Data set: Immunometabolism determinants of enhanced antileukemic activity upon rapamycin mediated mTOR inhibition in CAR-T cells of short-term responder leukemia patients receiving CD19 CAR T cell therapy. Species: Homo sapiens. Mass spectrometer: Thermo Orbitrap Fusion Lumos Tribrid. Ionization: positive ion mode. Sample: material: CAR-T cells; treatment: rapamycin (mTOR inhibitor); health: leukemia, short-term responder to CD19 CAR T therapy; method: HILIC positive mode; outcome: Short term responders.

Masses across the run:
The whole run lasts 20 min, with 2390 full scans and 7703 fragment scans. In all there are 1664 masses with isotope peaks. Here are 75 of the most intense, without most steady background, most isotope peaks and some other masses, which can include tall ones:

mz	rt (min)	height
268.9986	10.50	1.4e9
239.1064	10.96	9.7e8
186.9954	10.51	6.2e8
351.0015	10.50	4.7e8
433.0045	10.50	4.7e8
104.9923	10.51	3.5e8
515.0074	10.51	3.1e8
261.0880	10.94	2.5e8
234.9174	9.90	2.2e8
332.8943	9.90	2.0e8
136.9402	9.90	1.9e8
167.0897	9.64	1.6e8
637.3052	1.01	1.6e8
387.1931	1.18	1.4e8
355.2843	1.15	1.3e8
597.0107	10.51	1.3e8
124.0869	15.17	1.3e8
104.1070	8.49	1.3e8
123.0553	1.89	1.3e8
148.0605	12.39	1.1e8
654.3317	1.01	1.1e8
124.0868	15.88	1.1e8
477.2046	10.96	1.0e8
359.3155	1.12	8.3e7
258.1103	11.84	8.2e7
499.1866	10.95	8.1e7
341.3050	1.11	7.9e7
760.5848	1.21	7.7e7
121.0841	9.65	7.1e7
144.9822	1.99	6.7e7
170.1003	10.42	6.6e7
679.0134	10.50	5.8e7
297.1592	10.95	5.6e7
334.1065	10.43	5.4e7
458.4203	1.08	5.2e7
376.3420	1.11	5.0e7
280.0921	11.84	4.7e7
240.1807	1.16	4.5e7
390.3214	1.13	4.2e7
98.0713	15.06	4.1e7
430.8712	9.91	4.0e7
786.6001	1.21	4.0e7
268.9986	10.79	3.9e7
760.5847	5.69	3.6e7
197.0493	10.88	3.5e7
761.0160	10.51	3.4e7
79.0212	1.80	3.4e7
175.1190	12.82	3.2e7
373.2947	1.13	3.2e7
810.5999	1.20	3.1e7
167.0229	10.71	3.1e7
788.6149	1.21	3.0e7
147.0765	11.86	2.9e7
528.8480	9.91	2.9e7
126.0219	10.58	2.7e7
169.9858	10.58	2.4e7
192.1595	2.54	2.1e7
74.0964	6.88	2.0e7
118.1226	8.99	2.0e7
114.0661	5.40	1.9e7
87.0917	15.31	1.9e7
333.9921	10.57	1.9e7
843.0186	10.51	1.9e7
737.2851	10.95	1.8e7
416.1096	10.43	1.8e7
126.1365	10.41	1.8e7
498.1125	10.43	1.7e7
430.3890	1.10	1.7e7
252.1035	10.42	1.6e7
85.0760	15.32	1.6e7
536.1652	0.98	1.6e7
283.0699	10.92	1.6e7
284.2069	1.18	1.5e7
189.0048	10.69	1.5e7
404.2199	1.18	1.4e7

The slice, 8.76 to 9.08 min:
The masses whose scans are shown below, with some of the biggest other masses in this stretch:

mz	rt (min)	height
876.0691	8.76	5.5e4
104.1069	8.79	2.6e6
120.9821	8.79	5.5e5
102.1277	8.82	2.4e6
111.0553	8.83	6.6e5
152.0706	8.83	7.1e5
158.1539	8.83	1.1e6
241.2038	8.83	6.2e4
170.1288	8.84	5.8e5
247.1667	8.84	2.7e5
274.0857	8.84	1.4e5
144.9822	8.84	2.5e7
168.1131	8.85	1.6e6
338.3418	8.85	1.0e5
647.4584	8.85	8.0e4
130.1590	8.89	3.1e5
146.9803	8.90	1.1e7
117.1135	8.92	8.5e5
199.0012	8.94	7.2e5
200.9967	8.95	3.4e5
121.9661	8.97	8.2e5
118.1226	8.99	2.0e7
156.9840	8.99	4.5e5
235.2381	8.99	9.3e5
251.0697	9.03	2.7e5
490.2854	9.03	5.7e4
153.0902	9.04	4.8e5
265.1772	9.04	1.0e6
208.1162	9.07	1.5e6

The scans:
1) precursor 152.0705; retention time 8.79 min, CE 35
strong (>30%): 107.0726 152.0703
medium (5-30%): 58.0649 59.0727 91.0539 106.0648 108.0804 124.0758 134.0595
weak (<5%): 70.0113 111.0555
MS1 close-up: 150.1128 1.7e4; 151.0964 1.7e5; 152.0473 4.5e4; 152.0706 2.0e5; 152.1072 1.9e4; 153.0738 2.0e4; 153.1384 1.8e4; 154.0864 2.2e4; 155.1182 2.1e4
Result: C8H10NO2+; most likely C8H9NO2 as [M+H]+. No structure assigned.
Annotated peaks:
- 91.0539 = C7H7+
- 106.0648 = C7H8N+
- 107.0726 = C7H9N+•
- 108.0804 = C7H10N+
- 124.0758 = C7H10NO+
- 134.0595 = C8H8NO+
- 152.0703 = C8H10NO2+ precursor

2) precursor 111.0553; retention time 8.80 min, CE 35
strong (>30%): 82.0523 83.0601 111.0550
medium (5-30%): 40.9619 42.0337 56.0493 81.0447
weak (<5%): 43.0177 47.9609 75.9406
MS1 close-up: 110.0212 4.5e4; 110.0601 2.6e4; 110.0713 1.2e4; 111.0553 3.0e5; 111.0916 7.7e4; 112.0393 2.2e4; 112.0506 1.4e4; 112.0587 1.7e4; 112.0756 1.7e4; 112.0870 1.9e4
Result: Likely Imidazole-4-acetaldehyde, O=CCc1c[nH]cn1 (C5H6N2O, [M+H]+). Class: Azoles.
Annotated peaks:
- 42.0337 = C2H4N+
- 43.0177 = C2H3O+
- 56.0493 = C3H6N+
- 81.0447 = C4H5N2+
- 83.0601 = C4H7N2+
- 111.0550 = C5H7N2O+ precursor
Chance of each structure for C5H6N2O [M+H]+:
- Imidazole-4-acetaldehyde, O=CCc1c[nH]cn1 (0.82)
- not listed (0.18)

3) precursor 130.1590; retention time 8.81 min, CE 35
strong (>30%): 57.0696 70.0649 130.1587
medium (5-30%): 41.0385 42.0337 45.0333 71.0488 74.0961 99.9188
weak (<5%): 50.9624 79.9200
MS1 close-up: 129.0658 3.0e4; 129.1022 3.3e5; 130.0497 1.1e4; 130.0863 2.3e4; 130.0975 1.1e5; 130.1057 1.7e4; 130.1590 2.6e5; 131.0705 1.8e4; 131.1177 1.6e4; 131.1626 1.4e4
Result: Composition C8H20N+; not identified further. May be an in-source fragment.

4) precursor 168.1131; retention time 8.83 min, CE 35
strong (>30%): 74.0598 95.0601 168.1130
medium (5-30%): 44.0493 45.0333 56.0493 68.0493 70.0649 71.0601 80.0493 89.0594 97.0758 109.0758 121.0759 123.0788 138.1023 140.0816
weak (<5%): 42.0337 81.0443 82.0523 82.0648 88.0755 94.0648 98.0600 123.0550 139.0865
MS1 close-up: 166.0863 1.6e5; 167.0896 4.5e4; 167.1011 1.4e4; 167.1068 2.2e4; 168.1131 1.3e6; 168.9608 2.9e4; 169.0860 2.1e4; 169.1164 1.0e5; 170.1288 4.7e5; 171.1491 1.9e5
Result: Composition C8H14N3O+; not identified further.
Annotated peaks:
- 42.0337 = C2H4N+
- 44.0493 = C2H6N+
- 45.0333 = C2H5O+
- 56.0493 = C3H6N+
- 68.0493 = C4H6N+
- 70.0649 = C4H8N+
- 71.0601 = C3H7N2+
- 74.0598 = C3H8NO+
- 80.0493 = C5H6N+
- 81.0443 = C4H5N2+
- 82.0648 = C5H8N+
- 88.0755 = C4H10NO+
- 94.0648 = C6H8N+
- 95.0601 = C5H7N2+
- 97.0758 = C5H9N2+
- 98.0600 = C5H8NO+
- 109.0758 = C6H9N2+
- 121.0759 = C7H9N2+
- 123.0550 = C6H7N2O+
- 123.0788 = C6H9N3+•
- 138.1023 = C7H12N3+
- 139.0865 = C7H11N2O+
- 140.0816 = C6H10N3O+
- 168.1130 = C8H14N3O+ precursor

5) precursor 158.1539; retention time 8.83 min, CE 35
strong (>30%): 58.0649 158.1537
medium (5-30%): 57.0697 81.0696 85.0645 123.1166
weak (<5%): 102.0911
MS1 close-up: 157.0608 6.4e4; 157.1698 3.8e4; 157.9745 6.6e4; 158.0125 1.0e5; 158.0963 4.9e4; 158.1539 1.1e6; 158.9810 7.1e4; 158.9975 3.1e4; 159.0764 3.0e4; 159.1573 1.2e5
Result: Tentatively 2,2,6,6-Tetramethyl-4-piperidinol, CC1(C)CC(O)CC(C)(C)N1 or a related isomer (C9H19NO, [M+H]+).
Annotated peaks:
- 57.0697 = C4H9+
- 58.0649 = C3H8N+
- 81.0696 = C6H9+
- 85.0645 = C5H9O+
- 102.0911 = C5H12NO+
- 123.1166 = C9H15+
- 158.1537 = C9H20NO+ precursor
Chance of each structure for C9H19NO [M+H]+:
- 2,2,6,6-Tetramethyl-4-piperidinol, CC1(C)CC(O)CC(C)(C)N1 (0.44)
- not listed (0.56)

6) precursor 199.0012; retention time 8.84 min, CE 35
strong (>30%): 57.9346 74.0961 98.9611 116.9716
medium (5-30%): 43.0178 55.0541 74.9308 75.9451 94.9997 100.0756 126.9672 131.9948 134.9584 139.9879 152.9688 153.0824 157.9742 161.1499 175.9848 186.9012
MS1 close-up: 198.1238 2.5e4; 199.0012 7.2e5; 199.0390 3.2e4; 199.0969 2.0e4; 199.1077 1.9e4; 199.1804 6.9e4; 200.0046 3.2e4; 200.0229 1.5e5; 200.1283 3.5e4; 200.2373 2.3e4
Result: Likely inorganic or metal-containing ion.

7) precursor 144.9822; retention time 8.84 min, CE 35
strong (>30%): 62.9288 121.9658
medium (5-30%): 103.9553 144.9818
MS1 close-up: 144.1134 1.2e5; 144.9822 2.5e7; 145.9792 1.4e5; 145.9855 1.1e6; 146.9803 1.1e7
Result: Likely inorganic or metal-containing ion.

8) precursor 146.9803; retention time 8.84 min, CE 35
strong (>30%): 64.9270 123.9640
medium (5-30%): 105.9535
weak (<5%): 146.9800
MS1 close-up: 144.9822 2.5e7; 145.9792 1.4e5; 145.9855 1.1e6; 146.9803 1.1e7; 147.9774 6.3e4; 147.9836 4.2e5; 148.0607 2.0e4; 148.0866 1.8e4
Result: Likely inorganic or metal-containing ion.

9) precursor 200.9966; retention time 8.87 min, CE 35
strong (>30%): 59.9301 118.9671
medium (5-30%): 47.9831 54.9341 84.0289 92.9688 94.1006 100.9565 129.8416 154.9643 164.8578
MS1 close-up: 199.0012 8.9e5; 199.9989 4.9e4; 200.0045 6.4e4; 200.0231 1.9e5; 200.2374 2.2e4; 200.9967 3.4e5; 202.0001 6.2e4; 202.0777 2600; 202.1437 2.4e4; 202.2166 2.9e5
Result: Likely inorganic or metal-containing ion.

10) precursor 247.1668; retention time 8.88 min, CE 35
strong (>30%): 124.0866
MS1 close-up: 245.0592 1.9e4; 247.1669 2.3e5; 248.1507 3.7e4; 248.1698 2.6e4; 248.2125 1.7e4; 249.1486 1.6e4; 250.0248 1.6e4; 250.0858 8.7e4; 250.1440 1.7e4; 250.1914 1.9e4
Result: Ion formula probably C12H19N6+. A better scan would help confirm this.
Annotated peaks:
- 124.0866 = C6H10N3+

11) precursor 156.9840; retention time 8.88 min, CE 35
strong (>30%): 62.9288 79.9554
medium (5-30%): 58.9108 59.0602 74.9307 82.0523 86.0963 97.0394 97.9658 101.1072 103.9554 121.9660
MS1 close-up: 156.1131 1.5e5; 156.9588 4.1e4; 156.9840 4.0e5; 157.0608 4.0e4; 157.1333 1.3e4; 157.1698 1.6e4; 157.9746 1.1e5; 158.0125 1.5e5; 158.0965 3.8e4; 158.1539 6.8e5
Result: Likely inorganic or metal-containing ion.

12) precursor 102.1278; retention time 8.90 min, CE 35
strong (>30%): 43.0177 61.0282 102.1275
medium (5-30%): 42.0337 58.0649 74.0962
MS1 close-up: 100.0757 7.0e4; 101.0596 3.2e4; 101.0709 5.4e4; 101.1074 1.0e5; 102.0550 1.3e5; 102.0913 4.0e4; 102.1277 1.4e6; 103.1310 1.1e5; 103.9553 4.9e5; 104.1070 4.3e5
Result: Composition C6H16N+; not identified further. Much of the strong signal is not assigned to this ion.

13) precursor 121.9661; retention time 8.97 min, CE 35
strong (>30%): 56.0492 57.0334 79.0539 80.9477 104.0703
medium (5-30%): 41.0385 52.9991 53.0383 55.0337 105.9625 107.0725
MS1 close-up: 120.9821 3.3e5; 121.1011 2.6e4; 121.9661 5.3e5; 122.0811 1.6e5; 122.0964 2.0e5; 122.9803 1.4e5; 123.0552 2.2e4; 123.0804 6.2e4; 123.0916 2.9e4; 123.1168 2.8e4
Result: No formula scored well. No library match.

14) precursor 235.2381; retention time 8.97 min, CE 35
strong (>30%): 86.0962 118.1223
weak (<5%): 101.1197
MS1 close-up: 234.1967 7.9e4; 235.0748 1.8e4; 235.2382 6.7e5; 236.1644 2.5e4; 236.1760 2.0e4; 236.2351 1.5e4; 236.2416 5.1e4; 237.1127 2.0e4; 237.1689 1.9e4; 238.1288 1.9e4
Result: Ion formula probably C12H31N2O2+.
Annotated peaks:
- 86.0962 = C5H12N+
- 118.1223 = C6H16NO+

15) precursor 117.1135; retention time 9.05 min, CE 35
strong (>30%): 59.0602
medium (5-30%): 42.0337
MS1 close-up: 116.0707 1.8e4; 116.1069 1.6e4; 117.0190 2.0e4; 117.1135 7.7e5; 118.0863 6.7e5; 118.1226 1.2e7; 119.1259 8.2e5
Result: Composition C4H13N4+; not identified further. Class: Organonitrogen compounds.
Annotated peaks:
- 42.0337 = C2H4N+
- 59.0602 = C2H7N2+

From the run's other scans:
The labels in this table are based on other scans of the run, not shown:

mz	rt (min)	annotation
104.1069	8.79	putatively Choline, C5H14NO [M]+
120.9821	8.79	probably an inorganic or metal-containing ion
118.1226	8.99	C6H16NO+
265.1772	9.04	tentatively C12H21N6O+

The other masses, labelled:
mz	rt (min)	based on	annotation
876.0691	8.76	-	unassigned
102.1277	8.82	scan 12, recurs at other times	probably C6H16N+ (the spectrum may be mixed) (perhaps background, or a peak's tail)
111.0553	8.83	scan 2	likely Imidazole-4-acetaldehyde, C5H6N2O [M+H]+
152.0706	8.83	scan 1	probably C8H9NO2 [M+H]+
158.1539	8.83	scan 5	tentatively 2,2,6,6-Tetramethyl-4-piperidinol or an isomer, C9H19NO [M+H]+, usually a lab contaminant
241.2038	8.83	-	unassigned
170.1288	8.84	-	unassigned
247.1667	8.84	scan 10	tentatively C12H19N6+
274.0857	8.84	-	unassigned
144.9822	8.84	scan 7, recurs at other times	probably an inorganic or metal-containing ion (perhaps background, or a peak's tail)
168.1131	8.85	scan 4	C8H14N3O+
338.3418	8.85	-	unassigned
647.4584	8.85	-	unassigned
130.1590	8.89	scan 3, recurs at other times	probably C8H20N+ (perhaps background, or a peak's tail)
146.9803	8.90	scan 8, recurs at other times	probably an inorganic or metal-containing ion (perhaps background, or a peak's tail)
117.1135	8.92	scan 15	C4H13N4+
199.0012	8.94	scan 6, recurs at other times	probably an inorganic or metal-containing ion (perhaps background, or a peak's tail)
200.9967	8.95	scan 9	probably an inorganic or metal-containing ion
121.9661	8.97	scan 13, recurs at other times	unassigned (perhaps background, or a peak's tail)
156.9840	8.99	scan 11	probably an inorganic or metal-containing ion
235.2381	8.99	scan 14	tentatively C12H31N2O2+
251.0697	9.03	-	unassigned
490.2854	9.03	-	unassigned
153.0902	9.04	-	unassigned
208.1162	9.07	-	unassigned